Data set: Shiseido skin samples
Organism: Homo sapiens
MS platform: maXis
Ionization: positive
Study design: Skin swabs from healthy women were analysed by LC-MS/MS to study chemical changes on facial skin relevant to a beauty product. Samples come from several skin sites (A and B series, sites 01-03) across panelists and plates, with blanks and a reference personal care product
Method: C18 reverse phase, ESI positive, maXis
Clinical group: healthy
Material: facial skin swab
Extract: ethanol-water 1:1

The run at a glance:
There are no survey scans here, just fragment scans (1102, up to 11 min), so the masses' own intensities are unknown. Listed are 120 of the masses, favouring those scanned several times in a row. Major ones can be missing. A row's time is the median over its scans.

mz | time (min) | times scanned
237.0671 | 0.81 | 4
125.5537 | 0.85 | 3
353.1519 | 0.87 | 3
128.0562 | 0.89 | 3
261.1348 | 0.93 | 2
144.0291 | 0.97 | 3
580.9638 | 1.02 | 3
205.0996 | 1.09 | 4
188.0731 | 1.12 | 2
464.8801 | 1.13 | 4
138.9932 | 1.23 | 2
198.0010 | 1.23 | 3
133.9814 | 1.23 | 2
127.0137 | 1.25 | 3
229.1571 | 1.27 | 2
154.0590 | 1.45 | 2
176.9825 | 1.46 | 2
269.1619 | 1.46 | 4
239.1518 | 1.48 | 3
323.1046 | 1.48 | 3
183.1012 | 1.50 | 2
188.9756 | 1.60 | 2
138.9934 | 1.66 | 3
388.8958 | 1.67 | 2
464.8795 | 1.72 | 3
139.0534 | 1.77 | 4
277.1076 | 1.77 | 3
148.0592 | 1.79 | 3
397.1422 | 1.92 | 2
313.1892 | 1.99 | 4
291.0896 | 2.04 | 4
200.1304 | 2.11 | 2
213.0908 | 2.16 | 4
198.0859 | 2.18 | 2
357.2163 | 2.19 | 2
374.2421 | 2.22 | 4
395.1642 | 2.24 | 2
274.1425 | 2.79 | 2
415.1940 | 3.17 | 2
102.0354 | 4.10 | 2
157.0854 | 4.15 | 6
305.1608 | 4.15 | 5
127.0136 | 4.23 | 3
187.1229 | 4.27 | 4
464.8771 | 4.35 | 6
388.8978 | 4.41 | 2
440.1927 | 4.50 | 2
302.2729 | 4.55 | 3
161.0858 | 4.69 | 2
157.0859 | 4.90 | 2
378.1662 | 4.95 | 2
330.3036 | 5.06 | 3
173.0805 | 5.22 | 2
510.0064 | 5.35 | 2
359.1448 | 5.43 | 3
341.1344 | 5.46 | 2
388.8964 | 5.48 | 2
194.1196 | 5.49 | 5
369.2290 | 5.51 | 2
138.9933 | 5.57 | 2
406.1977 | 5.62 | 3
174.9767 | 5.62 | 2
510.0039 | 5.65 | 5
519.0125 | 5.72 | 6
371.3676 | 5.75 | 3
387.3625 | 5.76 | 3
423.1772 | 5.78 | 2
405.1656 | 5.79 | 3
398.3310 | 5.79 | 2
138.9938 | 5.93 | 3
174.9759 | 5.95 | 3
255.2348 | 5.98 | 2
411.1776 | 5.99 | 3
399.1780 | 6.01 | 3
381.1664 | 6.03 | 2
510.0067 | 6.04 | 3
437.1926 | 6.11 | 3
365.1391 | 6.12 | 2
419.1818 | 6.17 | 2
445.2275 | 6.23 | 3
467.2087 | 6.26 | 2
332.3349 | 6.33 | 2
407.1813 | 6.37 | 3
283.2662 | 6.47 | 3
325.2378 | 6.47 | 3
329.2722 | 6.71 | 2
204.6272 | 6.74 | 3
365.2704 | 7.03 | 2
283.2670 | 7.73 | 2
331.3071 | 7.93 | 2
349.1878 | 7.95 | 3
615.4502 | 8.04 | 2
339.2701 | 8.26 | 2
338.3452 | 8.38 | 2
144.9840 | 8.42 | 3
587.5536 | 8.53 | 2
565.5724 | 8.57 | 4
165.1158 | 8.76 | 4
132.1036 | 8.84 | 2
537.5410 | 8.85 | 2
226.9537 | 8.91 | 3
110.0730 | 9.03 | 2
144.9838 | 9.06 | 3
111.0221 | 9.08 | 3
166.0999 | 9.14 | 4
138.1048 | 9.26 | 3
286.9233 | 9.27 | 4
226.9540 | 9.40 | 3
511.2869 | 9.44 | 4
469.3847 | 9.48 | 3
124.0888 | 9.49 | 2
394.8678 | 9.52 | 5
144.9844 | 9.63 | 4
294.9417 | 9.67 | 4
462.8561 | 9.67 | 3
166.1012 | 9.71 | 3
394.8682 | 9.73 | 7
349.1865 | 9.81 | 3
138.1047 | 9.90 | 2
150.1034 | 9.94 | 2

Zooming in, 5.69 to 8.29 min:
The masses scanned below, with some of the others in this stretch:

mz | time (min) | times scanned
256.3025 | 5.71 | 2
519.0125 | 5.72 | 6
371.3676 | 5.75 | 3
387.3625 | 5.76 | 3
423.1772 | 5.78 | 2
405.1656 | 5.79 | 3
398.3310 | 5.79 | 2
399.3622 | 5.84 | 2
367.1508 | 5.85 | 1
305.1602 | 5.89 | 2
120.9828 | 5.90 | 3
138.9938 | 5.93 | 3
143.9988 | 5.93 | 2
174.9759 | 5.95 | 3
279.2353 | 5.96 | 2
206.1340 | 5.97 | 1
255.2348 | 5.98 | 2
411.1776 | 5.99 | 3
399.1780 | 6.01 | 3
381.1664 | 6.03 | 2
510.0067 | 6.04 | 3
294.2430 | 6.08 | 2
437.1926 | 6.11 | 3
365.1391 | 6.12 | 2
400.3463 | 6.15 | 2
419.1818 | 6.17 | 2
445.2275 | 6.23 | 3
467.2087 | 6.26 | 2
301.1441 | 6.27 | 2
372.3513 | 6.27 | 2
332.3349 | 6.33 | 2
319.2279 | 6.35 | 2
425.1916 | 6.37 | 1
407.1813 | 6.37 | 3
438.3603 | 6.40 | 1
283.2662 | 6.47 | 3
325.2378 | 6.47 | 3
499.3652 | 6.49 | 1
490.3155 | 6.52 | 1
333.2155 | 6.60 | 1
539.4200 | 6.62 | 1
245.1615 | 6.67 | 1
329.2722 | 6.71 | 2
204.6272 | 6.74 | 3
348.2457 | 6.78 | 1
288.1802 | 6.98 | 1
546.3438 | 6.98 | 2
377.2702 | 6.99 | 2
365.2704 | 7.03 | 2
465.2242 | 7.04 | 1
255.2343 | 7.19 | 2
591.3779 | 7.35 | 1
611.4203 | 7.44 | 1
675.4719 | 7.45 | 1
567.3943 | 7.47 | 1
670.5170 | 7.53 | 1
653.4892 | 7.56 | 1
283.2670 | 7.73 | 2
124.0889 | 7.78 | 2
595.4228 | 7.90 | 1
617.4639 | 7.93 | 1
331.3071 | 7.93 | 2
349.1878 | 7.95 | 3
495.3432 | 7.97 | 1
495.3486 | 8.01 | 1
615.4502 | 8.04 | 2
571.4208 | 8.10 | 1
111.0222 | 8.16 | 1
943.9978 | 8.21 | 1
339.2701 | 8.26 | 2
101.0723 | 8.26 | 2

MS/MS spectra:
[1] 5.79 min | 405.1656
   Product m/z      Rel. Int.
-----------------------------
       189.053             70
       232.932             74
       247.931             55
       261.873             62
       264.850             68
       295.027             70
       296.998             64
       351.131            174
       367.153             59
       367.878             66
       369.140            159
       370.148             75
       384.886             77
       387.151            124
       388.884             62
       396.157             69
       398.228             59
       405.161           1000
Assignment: Neutral losses: 3 H2O to 351.131. Formula candidates: C18H26N2NaO7+ 0.10.

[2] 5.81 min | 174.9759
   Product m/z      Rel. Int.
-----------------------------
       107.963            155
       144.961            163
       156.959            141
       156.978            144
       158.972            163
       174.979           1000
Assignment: Reads as inorganic or metal-containing ion. A better scan would help confirm this. Estimated probability 0.63.

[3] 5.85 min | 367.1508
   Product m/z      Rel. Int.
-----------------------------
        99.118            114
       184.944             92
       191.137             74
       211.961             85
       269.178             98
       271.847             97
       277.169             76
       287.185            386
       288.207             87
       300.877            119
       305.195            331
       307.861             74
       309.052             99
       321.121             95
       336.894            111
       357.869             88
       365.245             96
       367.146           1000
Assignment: Neutral losses: HPO3 to 287.185. Fragments with one fitting formula: 99.118 C7H15+.

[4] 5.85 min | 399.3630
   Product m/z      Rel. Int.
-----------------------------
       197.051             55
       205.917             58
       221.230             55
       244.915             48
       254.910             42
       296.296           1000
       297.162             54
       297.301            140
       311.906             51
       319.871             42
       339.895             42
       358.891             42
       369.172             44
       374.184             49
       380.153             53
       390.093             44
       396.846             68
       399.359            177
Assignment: Likely pendecamaine, CCCCCCCCCCCCCCCC(=O)NCCC[N+](C)(C)CC(=O)[O-] or a close isomer (C23H46N2O3, [M+H]+). A better scan would help confirm this. Estimated probability 0.75.
Annotated peaks: 399.359 precursor; 296.296 C19H38NO+ loss of C4H9NO2

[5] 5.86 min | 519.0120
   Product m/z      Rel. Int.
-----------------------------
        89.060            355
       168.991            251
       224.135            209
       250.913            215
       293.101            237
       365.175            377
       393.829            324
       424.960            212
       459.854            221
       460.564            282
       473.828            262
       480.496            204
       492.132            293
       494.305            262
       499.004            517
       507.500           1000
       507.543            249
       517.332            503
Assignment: Neutral losses: HF to 499.004. Fragments with one fitting formula: 89.060 C4H9O2+. Often a marker: 89.060 (polyethylene glycol unit); isomers are possible.

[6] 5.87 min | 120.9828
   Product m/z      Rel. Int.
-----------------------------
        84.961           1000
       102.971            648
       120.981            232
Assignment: Reads as inorganic or metal-containing ion. A better scan would help confirm this. Estimated probability 0.78.

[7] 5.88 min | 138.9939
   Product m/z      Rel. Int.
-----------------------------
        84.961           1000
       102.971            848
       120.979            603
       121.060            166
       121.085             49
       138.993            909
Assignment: Reads as calcium adduct ion (CaCH7O5+). Estimated probability 0.79.

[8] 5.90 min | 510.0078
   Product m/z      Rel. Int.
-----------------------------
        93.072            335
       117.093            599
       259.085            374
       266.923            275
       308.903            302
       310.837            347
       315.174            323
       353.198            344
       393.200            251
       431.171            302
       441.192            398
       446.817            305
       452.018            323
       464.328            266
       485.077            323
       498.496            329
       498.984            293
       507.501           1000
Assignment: Fragments with one fitting formula: 117.093 C6H13O2+, 93.072 C7H9+.

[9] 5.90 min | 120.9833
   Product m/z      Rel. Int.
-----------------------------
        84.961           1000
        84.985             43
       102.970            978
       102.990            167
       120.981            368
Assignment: Reads as inorganic or metal-containing ion. A better scan would help confirm this. Estimated probability 0.77.

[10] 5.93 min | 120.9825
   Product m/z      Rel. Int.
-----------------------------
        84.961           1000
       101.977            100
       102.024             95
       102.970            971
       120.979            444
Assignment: Reads as inorganic or metal-containing ion. A better scan would help confirm this. Estimated probability 0.75.

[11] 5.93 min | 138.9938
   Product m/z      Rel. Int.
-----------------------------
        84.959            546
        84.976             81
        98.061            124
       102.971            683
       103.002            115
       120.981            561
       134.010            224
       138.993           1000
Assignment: Reads as calcium adduct ion (CaCH7O5+). Estimated probability 0.79.

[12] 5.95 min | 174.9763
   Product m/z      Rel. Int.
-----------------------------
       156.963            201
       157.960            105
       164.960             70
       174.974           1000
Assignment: Reads as inorganic or metal-containing ion. A better scan would help confirm this. Estimated probability 0.76.

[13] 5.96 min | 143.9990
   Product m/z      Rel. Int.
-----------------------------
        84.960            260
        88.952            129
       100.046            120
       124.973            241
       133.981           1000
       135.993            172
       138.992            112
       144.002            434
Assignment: Reads as inorganic or metal-containing ion. Estimated probability 0.80.

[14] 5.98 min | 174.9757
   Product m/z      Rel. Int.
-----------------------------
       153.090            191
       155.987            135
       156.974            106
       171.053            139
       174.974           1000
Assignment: Reads as inorganic or metal-containing ion. A better scan would help confirm this. Estimated probability 0.78.

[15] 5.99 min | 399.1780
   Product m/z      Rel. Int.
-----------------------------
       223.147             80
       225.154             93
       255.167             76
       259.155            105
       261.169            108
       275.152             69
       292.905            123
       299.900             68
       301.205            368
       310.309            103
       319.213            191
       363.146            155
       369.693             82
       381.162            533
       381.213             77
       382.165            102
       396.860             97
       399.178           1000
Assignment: Neutral losses: HPO3 to 319.213, C6H8O6 to 223.147.

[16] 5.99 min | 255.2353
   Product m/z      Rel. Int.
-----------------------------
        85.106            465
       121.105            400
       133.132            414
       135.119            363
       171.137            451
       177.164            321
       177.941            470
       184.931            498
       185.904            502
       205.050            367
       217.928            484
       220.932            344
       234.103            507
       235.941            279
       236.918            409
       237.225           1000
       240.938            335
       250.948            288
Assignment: Tentative composition C16H31O2+. A better scan would help confirm this. Much of the strong signal is not assigned to this ion.

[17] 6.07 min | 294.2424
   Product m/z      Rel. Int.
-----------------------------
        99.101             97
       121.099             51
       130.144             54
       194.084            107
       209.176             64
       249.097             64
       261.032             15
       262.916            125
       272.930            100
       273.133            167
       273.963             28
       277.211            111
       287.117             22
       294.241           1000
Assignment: Tentative composition C18H32NO2+. A better scan would help confirm this.

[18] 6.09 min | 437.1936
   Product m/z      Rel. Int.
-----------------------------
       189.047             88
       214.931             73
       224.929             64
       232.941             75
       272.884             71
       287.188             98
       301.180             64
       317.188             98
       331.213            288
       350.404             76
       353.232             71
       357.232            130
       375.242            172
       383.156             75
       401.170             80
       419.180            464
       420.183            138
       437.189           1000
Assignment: Neutral losses: H2O to 419.180, 2 H2O to 401.170.

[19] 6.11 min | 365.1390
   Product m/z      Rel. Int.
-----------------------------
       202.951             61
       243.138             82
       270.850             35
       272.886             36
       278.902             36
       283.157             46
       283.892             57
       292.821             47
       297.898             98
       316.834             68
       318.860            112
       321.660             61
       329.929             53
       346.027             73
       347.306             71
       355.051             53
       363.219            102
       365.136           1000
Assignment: The ion is C20H22NaO5+. Another ion of the same compound would help confirm this.

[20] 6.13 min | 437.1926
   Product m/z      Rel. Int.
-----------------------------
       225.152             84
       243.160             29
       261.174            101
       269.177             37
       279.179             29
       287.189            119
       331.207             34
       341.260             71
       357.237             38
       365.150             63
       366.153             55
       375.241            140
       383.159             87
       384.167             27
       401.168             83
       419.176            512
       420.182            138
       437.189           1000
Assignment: Neutral losses: 2 H2O to 401.168, 3 H2O to 383.159.

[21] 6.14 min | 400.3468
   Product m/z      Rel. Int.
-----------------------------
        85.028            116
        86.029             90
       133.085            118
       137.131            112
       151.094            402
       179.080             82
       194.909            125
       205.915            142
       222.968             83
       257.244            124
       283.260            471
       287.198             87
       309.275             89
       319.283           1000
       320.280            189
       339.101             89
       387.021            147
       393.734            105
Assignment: Tentative composition C23H46NO4+. A better scan would help confirm this. Estimated probability 0.81.
Annotated peaks: 320.280 C17H38NO4+ loss of C6H8; 319.283 C18H39O4+ loss of C5H7N; 137.131 C10H17+; 85.028 C4H5O2+

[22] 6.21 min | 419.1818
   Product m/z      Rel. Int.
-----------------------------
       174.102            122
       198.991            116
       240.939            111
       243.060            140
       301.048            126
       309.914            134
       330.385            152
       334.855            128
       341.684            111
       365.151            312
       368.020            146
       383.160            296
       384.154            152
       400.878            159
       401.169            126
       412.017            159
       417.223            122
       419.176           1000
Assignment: Neutral losses: H2O to 401.169, 2 H2O to 383.160, 3 H2O to 365.151.

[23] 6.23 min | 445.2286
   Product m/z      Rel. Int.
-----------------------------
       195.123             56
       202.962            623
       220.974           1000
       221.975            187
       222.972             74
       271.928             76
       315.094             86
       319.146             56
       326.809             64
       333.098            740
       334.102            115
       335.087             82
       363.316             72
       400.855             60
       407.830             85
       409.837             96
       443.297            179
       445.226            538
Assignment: Tentatively Docusate, CCCCC(CC)COC(=O)CC(C(=O)OCC(CC)CCCC)S(=O)(=O)O (C20H38O7S, [M+Na]+). Estimated probability 0.61. Class: Fatty Acyls.
Annotated peaks: 445.226 precursor; 333.098 C12H22NaO7S+ loss of C8H16; 202.962 C4H4NaO6S+; 195.123 C8H19O5+
Structure candidates for C20H38O7S [M+Na]+, most likely first: Docusate, CCCCC(CC)COC(=O)CC(C(=O)OCC(CC)CCCC)S(=O)(=O)O: 0.61; CCC(C)CC(C)(C)OC(=O)CC(C(=O)OC(C)(C)CC(C)CC)S(=O)(=O)O: 0.05; CCCCCC(C)(C)OC(=O)CC(C(=O)OC(C)(C)CCCCC)S(=O)(=O)O: 0.04; CCCC(C)C(CC)OC(=O)CC(C(=O)OC(CC)C(C)CCC)S(=O)(=O)O: 0.03; something else: 0.27

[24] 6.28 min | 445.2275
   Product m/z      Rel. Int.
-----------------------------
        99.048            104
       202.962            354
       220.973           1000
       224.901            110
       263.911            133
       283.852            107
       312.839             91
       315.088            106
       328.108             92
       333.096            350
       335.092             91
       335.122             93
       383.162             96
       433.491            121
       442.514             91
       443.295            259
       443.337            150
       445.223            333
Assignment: Tentatively Docusate, CCCCC(CC)COC(=O)CC(C(=O)OCC(CC)CCCC)S(=O)(=O)O (C20H38O7S, [M+Na]+). Estimated probability 0.53. Class: Fatty Acyls. Another ion of the same compound would help confirm this.
Annotated peaks: 445.223 precursor; 333.096 C12H22NaO7S+ loss of C8H16; 315.088 C12H20NaO6S+ loss of C8H18O; 202.962 C4H4NaO6S+

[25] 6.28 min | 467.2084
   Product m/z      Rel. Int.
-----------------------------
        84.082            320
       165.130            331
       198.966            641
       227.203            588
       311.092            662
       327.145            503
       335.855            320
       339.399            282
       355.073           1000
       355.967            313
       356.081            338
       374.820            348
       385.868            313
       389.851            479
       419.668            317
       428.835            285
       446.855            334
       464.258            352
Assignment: Elutes with scan 23, and the two masses fit one molecule, C20H38O7S, as [M+Na]+ there and [M+2Na-H]+ here. Without that clue: Fragments with one fitting formula: 84.082 C5H10N+. Often a marker: 84.082 (lysine or pipecolate immonium); isomers are possible.

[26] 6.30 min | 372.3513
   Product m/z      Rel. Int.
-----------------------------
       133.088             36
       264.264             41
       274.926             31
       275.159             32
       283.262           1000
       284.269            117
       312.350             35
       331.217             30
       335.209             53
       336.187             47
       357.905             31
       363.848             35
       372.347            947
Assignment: Tentative composition C22H46NO3+. A better scan would help confirm this. Estimated probability 0.76.
Annotated peaks: 372.347 precursor; 283.262 C18H35O2+ loss of C4H11NO

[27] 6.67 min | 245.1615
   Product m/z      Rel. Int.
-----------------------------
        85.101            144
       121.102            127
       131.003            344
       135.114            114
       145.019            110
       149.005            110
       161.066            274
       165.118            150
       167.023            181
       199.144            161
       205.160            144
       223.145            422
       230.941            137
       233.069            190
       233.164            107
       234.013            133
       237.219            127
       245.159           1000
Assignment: Fragments with one fitting formula: 121.102 C9H13+, 85.101 C6H13+.

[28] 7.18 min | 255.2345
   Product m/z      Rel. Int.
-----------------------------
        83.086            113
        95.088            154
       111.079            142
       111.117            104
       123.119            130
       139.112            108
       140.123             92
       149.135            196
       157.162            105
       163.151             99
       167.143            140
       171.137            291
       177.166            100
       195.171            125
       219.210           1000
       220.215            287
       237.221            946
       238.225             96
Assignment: Tentative composition C16H31O2+. Estimated probability 0.79.
Annotated peaks: 237.221 C16H29O+ loss of H2O; 219.210 C16H27+ loss of 2 H2O; 171.137 C10H19O2+ loss of C6H12; 167.143 C11H19O+ loss of C5H12O; 139.112 C9H15O+ loss of C7H16O; 111.117 C8H15+ loss of C8H16O2; 111.079 C7H11O+ loss of C9H20O; 83.086 C6H11+ loss of C10H20O2
Structure candidates for C16H30O2 [M+H]+, most likely first: 5-Dodecyldihydro-2(3H)-furanone, CCCCCCCCCCCCC1CCC(=O)O1: 0.05; 5-hexadecanolide, CCCCCCCCCCCC1CCCC(=O)O1: 0.05; something else: 0.90

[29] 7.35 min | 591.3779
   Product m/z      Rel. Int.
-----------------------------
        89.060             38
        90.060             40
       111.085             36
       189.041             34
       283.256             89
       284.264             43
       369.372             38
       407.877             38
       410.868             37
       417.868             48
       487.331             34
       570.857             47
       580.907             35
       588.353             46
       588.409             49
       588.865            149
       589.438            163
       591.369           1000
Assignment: Fragments with one fitting formula: 89.060 C4H9O2+. Often a marker: 89.060 (polyethylene glycol unit); isomers are possible.

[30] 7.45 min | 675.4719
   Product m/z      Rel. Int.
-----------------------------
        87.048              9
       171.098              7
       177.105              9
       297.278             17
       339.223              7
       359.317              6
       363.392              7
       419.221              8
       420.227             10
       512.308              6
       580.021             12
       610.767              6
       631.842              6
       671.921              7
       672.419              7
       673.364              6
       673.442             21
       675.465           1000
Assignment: Tentative composition C34H68NaO11+. Another ion of the same compound would help confirm this.

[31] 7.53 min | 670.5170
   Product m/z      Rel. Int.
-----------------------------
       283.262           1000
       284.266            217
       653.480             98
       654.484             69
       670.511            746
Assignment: [M+NH4]+ of C34H68O11; a weak lead is CCCCCCCCCCCCCCCC(=O)OCCOCCOCCOCCOCCOCCOCCOCCOCCO or something close to it. Estimated probability 0.68. Class: Fatty Acyls.
Annotated peaks: 670.511 precursor; 654.484 C33H68NO11+ loss of CH4; 653.480 C34H69O11+ loss of NH3; 283.262 C18H35O2+

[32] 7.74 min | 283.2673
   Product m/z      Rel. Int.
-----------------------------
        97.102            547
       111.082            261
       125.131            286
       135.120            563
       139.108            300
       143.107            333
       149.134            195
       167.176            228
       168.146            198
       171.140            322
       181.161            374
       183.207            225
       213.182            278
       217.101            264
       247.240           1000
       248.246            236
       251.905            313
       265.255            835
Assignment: Neutral losses: H2O to 265.255. Fragments with one fitting formula: 171.140 C10H19O2+, 97.102 C7H13+.

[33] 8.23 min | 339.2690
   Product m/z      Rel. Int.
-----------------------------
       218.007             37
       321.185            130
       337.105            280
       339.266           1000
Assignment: Tentative composition C22H36NaO+. Another ion of the same compound would help confirm this.

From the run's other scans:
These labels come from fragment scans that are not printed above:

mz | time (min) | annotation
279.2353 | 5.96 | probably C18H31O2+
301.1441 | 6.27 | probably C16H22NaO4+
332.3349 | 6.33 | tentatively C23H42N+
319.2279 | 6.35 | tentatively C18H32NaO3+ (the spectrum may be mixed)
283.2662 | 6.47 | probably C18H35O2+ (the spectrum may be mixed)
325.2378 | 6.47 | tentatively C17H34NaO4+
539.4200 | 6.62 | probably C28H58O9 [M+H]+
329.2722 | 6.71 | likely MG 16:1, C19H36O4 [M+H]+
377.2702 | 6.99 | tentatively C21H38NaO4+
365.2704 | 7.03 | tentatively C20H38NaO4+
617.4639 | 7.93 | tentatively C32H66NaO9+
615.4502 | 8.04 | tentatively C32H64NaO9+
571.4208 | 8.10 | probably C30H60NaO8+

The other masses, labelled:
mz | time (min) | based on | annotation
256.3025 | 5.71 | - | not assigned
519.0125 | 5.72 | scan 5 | not assigned
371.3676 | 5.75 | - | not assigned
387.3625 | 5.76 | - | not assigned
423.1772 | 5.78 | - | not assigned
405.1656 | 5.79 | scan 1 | not assigned
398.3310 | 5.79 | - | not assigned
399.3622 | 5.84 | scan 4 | likely pendecamaine or an isomer, C23H46N2O3 [M+H]+, usually a lab contaminant
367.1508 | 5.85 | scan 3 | not assigned
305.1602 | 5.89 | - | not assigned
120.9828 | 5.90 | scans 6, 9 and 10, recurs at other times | probably an inorganic or metal-containing ion (perhaps background, or a peak's tail)
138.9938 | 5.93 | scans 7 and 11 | probably a calcium adduct ion
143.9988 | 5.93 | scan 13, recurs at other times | probably an inorganic or metal-containing ion (perhaps background, or a peak's tail)
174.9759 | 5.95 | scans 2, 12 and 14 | probably an inorganic or metal-containing ion
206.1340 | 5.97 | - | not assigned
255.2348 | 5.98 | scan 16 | tentatively C16H31O2+ (the spectrum may be mixed)
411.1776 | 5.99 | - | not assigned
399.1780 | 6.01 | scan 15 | not assigned
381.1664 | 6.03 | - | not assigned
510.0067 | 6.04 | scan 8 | not assigned
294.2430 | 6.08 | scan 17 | tentatively C18H32NO2+
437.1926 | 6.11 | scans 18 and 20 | not assigned
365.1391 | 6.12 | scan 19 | probably C20H22NaO5+
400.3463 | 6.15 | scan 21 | tentatively C23H46NO4+
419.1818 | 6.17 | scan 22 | not assigned
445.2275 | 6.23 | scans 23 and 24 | tentatively Docusate, C20H38O7S [M+Na]+, usually a lab contaminant
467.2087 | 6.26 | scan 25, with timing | probably [M+2Na-H]+ of the molecule that gives 445.2275 (tentatively Docusate), usually a lab contaminant
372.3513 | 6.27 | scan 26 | tentatively C22H46NO3+
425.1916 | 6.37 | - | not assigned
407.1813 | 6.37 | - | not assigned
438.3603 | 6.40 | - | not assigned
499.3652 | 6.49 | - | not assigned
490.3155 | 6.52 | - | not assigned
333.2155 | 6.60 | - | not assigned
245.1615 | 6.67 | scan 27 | not assigned
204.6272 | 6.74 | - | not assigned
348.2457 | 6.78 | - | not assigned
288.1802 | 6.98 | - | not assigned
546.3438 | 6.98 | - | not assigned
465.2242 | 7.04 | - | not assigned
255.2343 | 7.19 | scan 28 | tentatively C16H31O2+
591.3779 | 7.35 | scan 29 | not assigned
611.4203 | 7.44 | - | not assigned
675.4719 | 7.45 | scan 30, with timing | probably [M+Na]+ of the molecule that gives 670.5170 (C34H68O11), usually a lab contaminant
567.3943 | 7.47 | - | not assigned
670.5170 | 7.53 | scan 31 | tentatively CCCCCCCCCCCCCCCC(=O)OCCOCCOCCOCCOCCOCCOCCOCCOCCO or an isomer, C34H68O11 [M+NH4]+, usually a lab contaminant
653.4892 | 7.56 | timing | probably [M+H]+ of the molecule that gives 670.5170 (C34H68O11), usually a lab contaminant
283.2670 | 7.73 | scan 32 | not assigned
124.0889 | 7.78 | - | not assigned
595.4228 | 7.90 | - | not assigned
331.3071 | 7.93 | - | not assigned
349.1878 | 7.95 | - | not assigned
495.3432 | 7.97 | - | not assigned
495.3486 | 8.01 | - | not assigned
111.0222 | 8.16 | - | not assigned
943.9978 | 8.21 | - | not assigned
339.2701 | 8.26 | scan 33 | tentatively C22H36NaO+
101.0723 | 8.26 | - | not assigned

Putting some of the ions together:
- At 6.23 min, 2 masses probably come from one molecule, tentatively Docusate (C20H38O7S), usually a lab contaminant: 445.2275 [M+Na]+ and 467.2087 [M+2Na-H]+.
- At 7.53 min, 3 masses probably come from one molecule, tentatively CCCCCCCCCCCCCCCC(=O)OCCOCCOCCOCCOCCOCCOCCOCCOCCO or an isomer (C34H68O11), usually a lab contaminant: 670.5170 [M+NH4]+, 653.4892 [M+H]+ and 675.4719 [M+Na]+.